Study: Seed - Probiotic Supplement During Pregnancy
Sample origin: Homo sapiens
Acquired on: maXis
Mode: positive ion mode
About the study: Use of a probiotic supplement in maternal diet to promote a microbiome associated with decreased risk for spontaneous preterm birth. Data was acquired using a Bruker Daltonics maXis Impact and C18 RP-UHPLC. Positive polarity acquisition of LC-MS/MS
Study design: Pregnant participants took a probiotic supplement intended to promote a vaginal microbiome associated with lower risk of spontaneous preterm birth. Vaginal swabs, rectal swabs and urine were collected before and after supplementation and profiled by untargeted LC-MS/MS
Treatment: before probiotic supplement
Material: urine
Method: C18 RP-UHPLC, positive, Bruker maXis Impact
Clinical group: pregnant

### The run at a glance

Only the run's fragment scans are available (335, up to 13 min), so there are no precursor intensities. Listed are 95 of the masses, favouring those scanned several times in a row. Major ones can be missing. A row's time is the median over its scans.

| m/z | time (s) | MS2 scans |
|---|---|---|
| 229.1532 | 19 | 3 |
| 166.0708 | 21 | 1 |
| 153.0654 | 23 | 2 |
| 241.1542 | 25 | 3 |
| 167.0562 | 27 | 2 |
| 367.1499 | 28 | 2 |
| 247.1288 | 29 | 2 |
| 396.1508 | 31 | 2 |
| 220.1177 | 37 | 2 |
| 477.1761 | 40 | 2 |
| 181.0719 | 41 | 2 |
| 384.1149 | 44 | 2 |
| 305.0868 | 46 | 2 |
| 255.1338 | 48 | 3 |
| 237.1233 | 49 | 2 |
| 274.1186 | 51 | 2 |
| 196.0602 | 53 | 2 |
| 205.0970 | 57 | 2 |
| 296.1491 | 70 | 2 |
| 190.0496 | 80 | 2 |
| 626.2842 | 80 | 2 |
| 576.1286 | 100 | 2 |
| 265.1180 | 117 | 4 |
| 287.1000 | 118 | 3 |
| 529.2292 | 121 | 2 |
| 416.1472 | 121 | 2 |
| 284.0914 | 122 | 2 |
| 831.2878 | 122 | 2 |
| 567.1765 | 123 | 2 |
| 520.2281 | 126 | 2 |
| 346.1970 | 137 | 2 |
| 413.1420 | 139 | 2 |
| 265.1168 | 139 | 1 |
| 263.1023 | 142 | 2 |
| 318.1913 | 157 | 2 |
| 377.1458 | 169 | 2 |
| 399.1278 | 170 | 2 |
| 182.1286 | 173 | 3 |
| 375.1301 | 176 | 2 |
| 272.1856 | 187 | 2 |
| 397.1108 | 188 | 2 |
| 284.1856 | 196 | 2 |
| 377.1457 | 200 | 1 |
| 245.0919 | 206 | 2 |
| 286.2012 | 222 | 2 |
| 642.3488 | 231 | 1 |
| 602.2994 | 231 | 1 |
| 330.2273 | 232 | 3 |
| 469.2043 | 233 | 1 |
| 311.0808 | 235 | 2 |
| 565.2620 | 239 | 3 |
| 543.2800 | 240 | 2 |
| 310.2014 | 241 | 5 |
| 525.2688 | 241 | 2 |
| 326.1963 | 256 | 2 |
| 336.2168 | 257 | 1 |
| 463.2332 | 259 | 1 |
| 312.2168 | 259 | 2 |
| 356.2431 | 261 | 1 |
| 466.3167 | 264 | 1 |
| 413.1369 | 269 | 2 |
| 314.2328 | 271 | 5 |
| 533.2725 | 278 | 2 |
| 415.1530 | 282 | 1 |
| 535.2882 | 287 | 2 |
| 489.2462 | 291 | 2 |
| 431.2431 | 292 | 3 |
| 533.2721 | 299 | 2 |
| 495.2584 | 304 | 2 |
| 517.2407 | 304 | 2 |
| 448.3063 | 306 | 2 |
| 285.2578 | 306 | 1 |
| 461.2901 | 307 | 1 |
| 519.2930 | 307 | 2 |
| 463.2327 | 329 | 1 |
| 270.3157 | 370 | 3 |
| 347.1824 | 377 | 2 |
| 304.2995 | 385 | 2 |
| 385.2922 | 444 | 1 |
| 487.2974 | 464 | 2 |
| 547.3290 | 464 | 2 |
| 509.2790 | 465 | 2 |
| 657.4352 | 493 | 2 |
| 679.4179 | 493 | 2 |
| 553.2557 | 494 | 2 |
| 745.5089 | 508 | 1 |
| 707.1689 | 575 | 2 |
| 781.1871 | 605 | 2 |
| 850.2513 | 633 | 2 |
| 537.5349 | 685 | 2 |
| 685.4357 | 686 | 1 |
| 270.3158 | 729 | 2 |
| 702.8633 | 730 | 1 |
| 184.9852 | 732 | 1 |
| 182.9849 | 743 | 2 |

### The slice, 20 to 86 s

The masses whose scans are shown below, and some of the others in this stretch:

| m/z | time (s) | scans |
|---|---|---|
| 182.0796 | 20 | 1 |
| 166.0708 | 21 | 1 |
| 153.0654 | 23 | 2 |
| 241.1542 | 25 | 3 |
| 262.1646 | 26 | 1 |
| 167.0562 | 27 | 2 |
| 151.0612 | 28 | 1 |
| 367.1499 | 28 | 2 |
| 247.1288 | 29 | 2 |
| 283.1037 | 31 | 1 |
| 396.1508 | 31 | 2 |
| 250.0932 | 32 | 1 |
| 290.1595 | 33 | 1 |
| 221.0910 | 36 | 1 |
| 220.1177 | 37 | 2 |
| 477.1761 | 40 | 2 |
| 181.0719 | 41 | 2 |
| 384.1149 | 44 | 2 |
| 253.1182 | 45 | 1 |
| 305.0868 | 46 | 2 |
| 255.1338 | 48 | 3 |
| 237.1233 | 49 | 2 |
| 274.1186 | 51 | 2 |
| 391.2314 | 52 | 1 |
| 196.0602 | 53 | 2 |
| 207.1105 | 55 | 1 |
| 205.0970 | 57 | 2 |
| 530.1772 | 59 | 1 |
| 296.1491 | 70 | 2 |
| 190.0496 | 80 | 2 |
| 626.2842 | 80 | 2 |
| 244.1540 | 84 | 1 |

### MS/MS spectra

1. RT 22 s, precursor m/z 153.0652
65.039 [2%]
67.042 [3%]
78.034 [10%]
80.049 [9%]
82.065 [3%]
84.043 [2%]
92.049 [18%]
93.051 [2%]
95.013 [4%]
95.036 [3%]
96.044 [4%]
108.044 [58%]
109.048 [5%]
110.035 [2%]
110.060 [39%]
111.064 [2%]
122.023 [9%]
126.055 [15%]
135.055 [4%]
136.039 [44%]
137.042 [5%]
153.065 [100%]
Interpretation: [M+H]+ of C7H8N2O2: N1-Methyl-2-pyridone-5-carboxamide, Cn1cc(C(N)=O)ccc1=O. Likely class: Pyridines and derivatives.
Chance of each structure for C7H8N2O2 [M+H]+:
N1-Methyl-2-pyridone-5-carboxamide, Cn1cc(C(N)=O)ccc1=O, p=0.97
something else, p=0.03
Peaks:
78.034: C5H4N+ (C2H5NO2 lost)
80.049: C5H6N+ (C2H3NO2 lost)
82.065: C5H8N+ (C2HNO2 lost)
92.049: C6H6N+ (CH3NO2 lost)
95.013: C5H3O2+ (C2H6N2 lost)
96.044: C5H6NO+ (C2H3NO lost)
108.044: C6H6NO+ (CH3NO lost)
110.060: C6H8NO+ (HNCO lost)
122.023: C6H4NO2+ (CH5N lost)
126.055: C6H8NO2+ (HCN lost)
135.055: C7H7N2O+ (H2O lost)
136.039: C7H6NO2+ (NH3 lost)

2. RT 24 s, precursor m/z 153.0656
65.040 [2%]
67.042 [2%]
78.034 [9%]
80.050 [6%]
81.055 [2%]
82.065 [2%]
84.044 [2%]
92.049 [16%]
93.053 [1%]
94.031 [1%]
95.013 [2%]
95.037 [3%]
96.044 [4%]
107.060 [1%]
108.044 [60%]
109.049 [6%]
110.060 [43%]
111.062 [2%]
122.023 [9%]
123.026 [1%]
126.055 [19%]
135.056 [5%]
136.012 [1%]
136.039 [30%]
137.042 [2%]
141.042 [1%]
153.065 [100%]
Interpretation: [M+H]+ of C7H8N2O2: N1-Methyl-2-pyridone-5-carboxamide, Cn1cc(C(N)=O)ccc1=O. Likely class: Pyridines and derivatives.
Chance of each structure for C7H8N2O2 [M+H]+:
N1-Methyl-2-pyridone-5-carboxamide, Cn1cc(C(N)=O)ccc1=O, p=0.96
something else, p=0.04
Peaks:
78.034: C5H4N+ (C2H5NO2 lost)
80.050: C5H6N+ (C2H3NO2 lost)
92.049: C6H6N+ (CH3NO2 lost)
96.044: C5H6NO+ (C2H3NO lost)
108.044: C6H6NO+ (CH3NO lost)
110.060: C6H8NO+ (HNCO lost)
122.023: C6H4NO2+ (CH5N lost)
126.055: C6H8NO2+ (HCN lost)
135.056: C7H7N2O+ (H2O lost)
136.039: C7H6NO2+ (NH3 lost)
153.065: C7H9N2O2+ (precursor)

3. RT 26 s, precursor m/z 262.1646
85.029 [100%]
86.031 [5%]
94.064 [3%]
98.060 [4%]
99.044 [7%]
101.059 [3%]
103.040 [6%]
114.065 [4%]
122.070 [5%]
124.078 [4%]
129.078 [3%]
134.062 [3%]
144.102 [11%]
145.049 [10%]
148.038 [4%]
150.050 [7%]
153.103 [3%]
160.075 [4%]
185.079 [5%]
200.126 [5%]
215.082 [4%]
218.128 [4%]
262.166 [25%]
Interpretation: Fragments are those of a acylcarnitine. Mass fits CAR 5:0;O, C12H23NO5, as [M+H]+.
Peaks:
85.029: C4H5O2+
98.060: C5H8NO+
99.044: C5H7O2+
144.102: C7H14NO2+
145.049: C6H9O4+
262.166: C12H24NO5+ (precursor)

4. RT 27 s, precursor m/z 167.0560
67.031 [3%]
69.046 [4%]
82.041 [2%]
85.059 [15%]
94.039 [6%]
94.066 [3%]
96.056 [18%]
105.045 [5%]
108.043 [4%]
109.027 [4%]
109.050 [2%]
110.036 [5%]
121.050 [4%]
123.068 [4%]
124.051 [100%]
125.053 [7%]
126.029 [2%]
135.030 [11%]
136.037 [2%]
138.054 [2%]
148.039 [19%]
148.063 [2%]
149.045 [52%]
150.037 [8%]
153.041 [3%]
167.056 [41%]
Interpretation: C6H7N4O2+; most likely C6H6N4O2 as [M+H]+. No structure assigned. Likely class: Imidazopyrimidines.
Chance of each structure for C6H6N4O2 [M+H]+:
3-Methylxanthine, Cn1c(=O)[nH]c(=O)c2[nH]cnc21, p=0.28
2-methoxy-1,7-dihydropurin-6-one, COc1nc2nc[nH]c2c(=O)[nH]1, p=0.05
1-Methylxanthine, Cn1c(=O)[nH]c2nc[nH]c2c1=O, p=0.03
something else, p=0.64
Peaks:
94.039: C4H4N3+ (C2H3NO2 lost)
96.056: C4H6N3+ (C2HNO2 lost)
124.051: C5H6N3O+ (HNCO lost)
135.030: C5H3N4O+ (CH4O lost)
149.045: C6H5N4O+ (H2O lost)
167.056: C6H7N4O2+ (precursor)

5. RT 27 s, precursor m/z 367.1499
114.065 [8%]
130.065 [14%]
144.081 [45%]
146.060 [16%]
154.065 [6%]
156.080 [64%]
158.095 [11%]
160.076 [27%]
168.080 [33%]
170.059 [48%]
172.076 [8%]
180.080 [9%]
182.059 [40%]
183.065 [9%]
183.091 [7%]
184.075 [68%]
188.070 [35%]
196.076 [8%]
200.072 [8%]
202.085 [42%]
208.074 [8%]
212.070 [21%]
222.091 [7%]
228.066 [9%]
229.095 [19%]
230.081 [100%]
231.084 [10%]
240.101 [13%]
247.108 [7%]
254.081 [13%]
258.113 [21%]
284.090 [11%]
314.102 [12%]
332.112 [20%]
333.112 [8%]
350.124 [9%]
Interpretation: Level 3: C17H22N2O7 | [M+H]+ | 1-beta-D-Glucopyranosyl-L-tryptophan or isomer | c1ccc2c(c1)c(CC(N)C(=O)O)cn2C1OC(CO)C(O)C(O)C1O. Compound class: Nucleoside and nucleotide analogues.
Peaks:
130.065: C9H8N+
144.081: C10H10N+
146.060: C9H8NO+
156.080: C11H10N+
158.095: C11H12N+
160.076: C10H10NO+
168.080: C12H10N+
170.059: C11H8NO+
180.080: C13H10N+
182.059: C12H8NO+
183.091: C12H11N2+
184.075: C12H10NO+
188.070: C11H10NO2+
196.076: C13H10NO+
202.085: C12H12NO2+
222.091: C15H12NO+
229.095: C10H15NO5+•
230.081: C13H12NO3+
240.101: C15H14NO2+
258.113: C15H16NO3+
314.102: C17H16NO5+ (2 H2O + NH3 lost)
332.112: C17H18NO6+ (H2O + NH3 lost)

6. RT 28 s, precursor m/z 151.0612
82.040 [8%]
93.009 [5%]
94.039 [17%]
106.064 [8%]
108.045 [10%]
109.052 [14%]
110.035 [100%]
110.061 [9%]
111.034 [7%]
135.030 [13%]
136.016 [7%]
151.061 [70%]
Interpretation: Ion formula C6H7N4O+; adduct and structure open. Likely class: Imidazopyrimidines.
Peaks:
82.040: C3H4N3+ (C3H3NO lost)
93.009: C4HN2O+ (C2H6N2 lost)
94.039: C4H4N3+ (C2H3NO lost)
110.035: C4H4N3O+ (C2H3N lost)
135.030: C5H3N4O+ (CH4 lost)
151.061: C6H7N4O+ (precursor)

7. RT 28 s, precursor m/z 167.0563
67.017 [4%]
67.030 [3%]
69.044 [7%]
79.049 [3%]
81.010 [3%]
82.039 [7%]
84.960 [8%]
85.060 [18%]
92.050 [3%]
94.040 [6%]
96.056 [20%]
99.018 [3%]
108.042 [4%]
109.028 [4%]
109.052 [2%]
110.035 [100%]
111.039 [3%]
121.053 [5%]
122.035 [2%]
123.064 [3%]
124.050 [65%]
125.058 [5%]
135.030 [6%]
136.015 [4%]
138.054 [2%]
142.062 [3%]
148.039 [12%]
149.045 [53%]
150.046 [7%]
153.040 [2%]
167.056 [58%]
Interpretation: C6H7N4O2+; most likely C6H6N4O2 as [M+H]+. No structure assigned. Likely class: Imidazopyrimidines.
Peaks:
69.044: C3H5N2+ (C3H2N2O2 lost)
82.039: C3H4N3+ (C3H3NO2 lost)
94.040: C4H4N3+ (C2H3NO2 lost)
96.056: C4H6N3+ (C2HNO2 lost)
110.035: C4H4N3O+ (C2H3NO lost)
124.050: C5H6N3O+ (HNCO lost)
135.030: C5H3N4O+ (CH4O lost)
149.045: C6H5N4O+ (H2O lost)
167.056: C6H7N4O2+ (precursor)

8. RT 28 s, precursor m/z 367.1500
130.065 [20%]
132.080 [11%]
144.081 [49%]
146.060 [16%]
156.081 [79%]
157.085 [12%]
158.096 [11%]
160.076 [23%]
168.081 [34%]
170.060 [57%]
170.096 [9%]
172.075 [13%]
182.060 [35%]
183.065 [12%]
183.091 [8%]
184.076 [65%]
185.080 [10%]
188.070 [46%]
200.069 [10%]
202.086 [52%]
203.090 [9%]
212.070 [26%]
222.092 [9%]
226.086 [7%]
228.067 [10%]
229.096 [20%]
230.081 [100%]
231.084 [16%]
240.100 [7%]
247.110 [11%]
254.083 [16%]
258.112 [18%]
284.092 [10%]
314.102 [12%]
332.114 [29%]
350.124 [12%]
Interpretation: Tentative: 1-beta-D-Glucopyranosyl-L-tryptophan (C17H22N2O7, [M+H]+), NC(Cc1cn(C2OC(CO)C(O)C(O)C2O)c2ccccc12)C(=O)O, or a close isomer. (Nucleosides, nucleotides, and analogues / Nucleoside and nucleotide analogues).
Peaks:
130.065: C9H8N+
132.080: C9H10N+
144.081: C10H10N+
146.060: C9H8NO+
156.081: C11H10N+
158.096: C11H12N+
160.076: C10H10NO+
168.081: C12H10N+
170.060: C11H8NO+
170.096: C12H12N+
182.060: C12H8NO+
183.091: C12H11N2+
184.076: C12H10NO+
188.070: C11H10NO2+
202.086: C12H12NO2+
222.092: C15H12NO+
229.096: C13H13N2O2+
230.081: C13H12NO3+
258.112: C15H16NO3+
314.102: C17H16NO5+ (2 H2O + NH3 lost)

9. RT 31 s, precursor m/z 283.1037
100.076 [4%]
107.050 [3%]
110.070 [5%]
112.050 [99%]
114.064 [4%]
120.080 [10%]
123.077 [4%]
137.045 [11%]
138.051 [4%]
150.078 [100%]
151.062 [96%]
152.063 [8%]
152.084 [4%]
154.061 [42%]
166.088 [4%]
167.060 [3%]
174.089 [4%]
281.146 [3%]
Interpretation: C11H15N4O5+; most likely C11H14N4O5 as [M+H]+. No structure assigned.
Chance of each structure for C11H14N4O5 [M+H]+:
6-O-methylinosine, COc1ncnc2c1ncn2C1OC(CO)C(O)C1O, p=0.10
1-Methylinosine, Cn1cnc2c(ncn2C2OC(CO)C(O)C2O)c1=O, p=0.09
something else, p=0.81
Peaks:
100.076: C5H10NO+
112.050: C4H6N3O+
120.080: C8H10N+
123.077: C3H11N2O3+
150.078: C8H10N2O+•
151.062: C6H7N4O+
154.061: C6H8N3O2+

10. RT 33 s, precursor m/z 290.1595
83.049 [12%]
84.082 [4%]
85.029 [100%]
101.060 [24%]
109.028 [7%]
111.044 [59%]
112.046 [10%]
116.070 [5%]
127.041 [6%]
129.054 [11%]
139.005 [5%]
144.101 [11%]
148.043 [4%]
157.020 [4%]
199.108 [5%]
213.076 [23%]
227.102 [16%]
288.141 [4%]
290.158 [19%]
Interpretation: [M+H]+ of CAR 6:1;O2, C13H23NO6 (rule-based lipid annotation).
Peaks:
83.049: C5H7O+
85.029: C4H5O2+
101.060: C5H9O2+
109.028: C6H5O2+
111.044: C6H7O2+
116.070: C5H10NO2+
129.054: C6H9O3+
213.076: C10H13O5+
290.158: C13H24NO6+ (precursor)

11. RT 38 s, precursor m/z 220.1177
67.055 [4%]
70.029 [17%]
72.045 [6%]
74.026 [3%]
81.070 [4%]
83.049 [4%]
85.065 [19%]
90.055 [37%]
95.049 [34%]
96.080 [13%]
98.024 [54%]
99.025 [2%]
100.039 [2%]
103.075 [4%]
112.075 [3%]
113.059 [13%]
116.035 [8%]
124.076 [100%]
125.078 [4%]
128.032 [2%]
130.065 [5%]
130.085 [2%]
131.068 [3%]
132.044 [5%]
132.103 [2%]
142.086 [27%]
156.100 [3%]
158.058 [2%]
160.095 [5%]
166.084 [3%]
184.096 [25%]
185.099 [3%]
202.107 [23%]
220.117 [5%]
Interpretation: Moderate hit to pantothenic acid, CC(C)(CO)C(O)C(=O)NCCC(=O)O; C9H17NO5 as [M+H]+. The formula is firmer than the structure. Class: Organooxygen compounds.
Peaks:
67.055: C5H7+
70.029: C3H4NO+
72.045: C3H6NO+
81.070: C6H9+
83.049: C5H7O+
85.065: C5H9O+
90.055: C3H8NO2+
95.049: C6H7O+
96.080: C6H10N+
98.024: C4H4NO2+
100.039: C4H6NO2+
103.075: C5H11O2+
112.075: C6H10NO+
113.059: C6H9O2+
116.035: C4H6NO3+
124.076: C7H10NO+
142.086: C7H12NO2+ (C2H6O3 lost)
184.096: C9H14NO3+ (2 H2O lost)
202.107: C9H16NO4+ (H2O lost)
220.117: C9H18NO5+ (precursor)

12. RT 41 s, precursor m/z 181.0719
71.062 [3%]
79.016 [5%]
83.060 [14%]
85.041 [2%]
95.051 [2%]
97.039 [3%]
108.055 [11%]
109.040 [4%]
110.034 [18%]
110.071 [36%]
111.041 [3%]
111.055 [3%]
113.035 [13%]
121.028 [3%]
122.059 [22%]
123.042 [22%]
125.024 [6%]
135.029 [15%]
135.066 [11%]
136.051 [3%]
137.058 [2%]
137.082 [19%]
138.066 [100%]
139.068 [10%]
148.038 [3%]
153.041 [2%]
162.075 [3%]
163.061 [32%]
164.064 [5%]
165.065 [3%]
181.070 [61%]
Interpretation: Formula C7H8N4O2, ion [M+H]+. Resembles Theobromine (Cn1cnc2c1c(=O)[nH]c(=O)n2C) but not peak for peak; possibly an isomer. Compound class: Imidazopyrimidines.
Peaks:
83.060: C4H7N2+ (C3H2N2O2 lost)
108.055: C5H6N3+ (C2H3NO2 lost)
110.071: C5H8N3+ (C2HNO2 lost)
113.035: C4H5N2O2+ (C3H4N2 lost)
135.066: C6H7N4+ (CH2O2 lost)
137.082: C6H9N4+ (CO2 lost)
138.066: C6H8N3O+ (HNCO lost)
163.061: C7H7N4O+ (H2O lost)
181.070: C7H9N4O2+ (precursor)

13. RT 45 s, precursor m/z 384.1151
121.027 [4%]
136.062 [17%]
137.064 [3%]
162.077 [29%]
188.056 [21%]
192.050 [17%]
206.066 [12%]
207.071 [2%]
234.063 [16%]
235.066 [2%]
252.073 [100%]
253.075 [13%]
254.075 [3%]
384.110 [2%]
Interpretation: Putatively S-N6-succinyladenosine (C14H17N5O8, [M+H]+): O=C(O)CC(Nc1ncnc2c1ncn2C1OC(CO)C(O)C1O)C(=O)O Stereochemistry is not determined. Class: Nucleosides, nucleotides, and analogues > Purine nucleosides.
Peaks:
136.062: C5H6N5+ protonated adenine
162.077: C7H8N5+
192.050: C6H10NO6+
234.063: C11H10N2O4+•
252.073: C9H10N5O4+ from *n1cnc2c(NC(CC(=O)O)C(=O)O)ncnc21

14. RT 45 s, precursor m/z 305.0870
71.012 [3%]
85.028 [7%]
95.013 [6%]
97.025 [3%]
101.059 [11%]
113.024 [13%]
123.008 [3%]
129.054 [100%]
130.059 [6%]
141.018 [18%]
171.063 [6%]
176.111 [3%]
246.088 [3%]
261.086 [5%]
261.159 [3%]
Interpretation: C12H17O9+; most likely C12H16O9 as [M+H]+. No structure assigned. Likely class: Organooxygen compounds.
Chance of each structure for C12H16O9 [M+H]+:
CC1=C(OC2OC(C(=O)O)C(O)C(O)C2O)C(=O)C(C)O1 (in silico), p=0.16
something else, p=0.84
Peaks:
85.028: C4H5O2+
95.013: C5H3O2+
101.059: C5H9O2+
113.024: C5H5O3+
129.054: C6H9O3+
141.018: C6H5O4+

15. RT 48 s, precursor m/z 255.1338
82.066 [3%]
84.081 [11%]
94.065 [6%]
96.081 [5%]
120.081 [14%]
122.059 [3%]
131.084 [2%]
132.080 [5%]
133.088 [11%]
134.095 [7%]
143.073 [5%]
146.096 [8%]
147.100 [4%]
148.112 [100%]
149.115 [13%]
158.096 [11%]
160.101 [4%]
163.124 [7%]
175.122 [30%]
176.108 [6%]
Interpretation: C12H19N2O4+; most likely C12H18N2O4 as [M+H]+. No structure assigned.
Peaks:
84.081: C5H10N+
94.065: C6H8N+
96.081: C6H10N+
120.081: C8H10N+
132.080: C9H10N+
133.088: C9H11N+•
134.095: C9H12N+
146.096: C10H12N+
148.112: C10H14N+
158.096: C11H12N+
163.124: C10H15N2+ (C2H4O4 lost)
175.122: C11H15N2+ (CH4O4 lost)

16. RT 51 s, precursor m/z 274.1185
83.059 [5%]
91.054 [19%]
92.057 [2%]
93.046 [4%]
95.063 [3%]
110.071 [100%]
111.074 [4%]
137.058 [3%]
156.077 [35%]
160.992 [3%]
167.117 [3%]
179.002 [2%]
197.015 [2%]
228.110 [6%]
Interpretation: C14H15N3O3, [M+H]+, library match (level 2). SMILES O=C(Cc1ccccc1)NC(Cc1cnc[nH]1)C(=O)O.
Peaks:
83.059: C4H7N2+ from *Cc1cnc[nH]1
91.054: C7H7+ benzyl/tropylium
110.071: C5H8N3+ histidine immonium
156.077: C6H10N3O2+ from *NC(Cc1cnc[nH]1)C(=O)O

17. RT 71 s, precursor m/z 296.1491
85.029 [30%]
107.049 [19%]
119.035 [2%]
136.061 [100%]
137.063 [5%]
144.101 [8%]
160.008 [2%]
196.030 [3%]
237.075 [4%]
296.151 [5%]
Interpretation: Ion formula C15H22NO5+; adduct and structure open. This ion alone may not settle the call.
Peaks:
85.029: C4H5O2+
107.049: C7H7O+
136.061: C4H10NO4+
144.101: C7H14NO2+
237.075: C12H13O5+ (C3H9N lost)
296.151: C15H22NO5+ (precursor)

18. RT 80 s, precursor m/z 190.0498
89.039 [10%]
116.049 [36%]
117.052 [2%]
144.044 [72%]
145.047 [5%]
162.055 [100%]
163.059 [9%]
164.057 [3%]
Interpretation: Putatively Kynurenic acid (C10H7NO3, [M+H]+): [nH]1c(C(=O)O)cc(=O)c2ccccc12 Stereochemistry is not determined. Compound class: Organoheterocyclic compounds > Quinolines and derivatives.
Peaks:
89.039: C7H5+
116.049: C8H6N+ (C2H2O3 lost)
144.044: C9H6NO+ (CH2O2 lost)
162.055: C9H8NO2+ (CO lost)

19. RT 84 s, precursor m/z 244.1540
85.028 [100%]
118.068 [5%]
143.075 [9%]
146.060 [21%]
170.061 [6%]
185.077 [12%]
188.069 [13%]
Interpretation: Ion formula C12H22NO4+; adduct and structure open. Likely class: Fatty Acyls. A better scan would help confirm this.
Peaks:
85.028: C4H5O2+
146.060: C9H8NO+

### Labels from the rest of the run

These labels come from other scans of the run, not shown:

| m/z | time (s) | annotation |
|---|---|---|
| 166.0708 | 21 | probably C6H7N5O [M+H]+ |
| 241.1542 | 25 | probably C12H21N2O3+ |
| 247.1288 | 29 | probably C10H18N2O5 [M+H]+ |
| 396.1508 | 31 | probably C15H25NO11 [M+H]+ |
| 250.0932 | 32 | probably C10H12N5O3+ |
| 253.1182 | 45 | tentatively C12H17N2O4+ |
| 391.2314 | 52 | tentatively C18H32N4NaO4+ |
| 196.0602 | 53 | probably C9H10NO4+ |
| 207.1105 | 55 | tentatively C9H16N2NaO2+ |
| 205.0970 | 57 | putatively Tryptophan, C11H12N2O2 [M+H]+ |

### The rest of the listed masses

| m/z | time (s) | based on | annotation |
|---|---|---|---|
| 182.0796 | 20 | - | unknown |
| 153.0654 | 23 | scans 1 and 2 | N1-Methyl-2-pyridone-5-carboxamide, C7H8N2O2 [M+H]+ |
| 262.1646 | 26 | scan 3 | CAR 5:0;O, C12H23NO5 [M+H]+ |
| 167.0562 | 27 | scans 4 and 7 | probably C6H6N4O2 [M+H]+ |
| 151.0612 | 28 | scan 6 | C6H7N4O+ |
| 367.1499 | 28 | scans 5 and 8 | tentatively 1-beta-D-Glucopyranosyl-L-tryptophan or an isomer, C17H22N2O7 [M+H]+ |
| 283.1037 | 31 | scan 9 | probably C11H14N4O5 [M+H]+ |
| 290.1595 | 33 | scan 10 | CAR 6:1;O2, C13H23NO6 [M+H]+ |
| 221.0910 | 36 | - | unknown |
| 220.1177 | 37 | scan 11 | tentatively pantothenic acid or an isomer, C9H17NO5 [M+H]+ |
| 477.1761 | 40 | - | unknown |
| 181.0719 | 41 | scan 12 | tentatively Theobromine or an isomer, C7H8N4O2 [M+H]+ |
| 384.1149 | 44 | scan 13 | putatively S-N6-succinyladenosine, C14H17N5O8 [M+H]+ |
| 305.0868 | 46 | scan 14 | probably C12H16O9 [M+H]+ |
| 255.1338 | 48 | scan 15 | probably C12H18N2O4 [M+H]+ |
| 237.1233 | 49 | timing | probably [M+H-H2O]+ of the molecule that gives 255.1338 (C12H18N2O4) |
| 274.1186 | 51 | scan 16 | putatively O=C(Cc1ccccc1)NC(Cc1cnc[nH]1)C(=O)O, C14H15N3O3 [M+H]+ |
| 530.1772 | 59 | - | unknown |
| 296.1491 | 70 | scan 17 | probably C15H22NO5+ |
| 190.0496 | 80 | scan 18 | putatively Kynurenic acid, C10H7NO3 [M+H]+ |
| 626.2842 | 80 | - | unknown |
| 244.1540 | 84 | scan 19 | probably C12H22NO4+ |

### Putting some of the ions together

- At 48 s, 2 masses probably come from one molecule, C12H18N2O4: 255.1338 [M+H]+ and 237.1233 [M+H-H2O]+.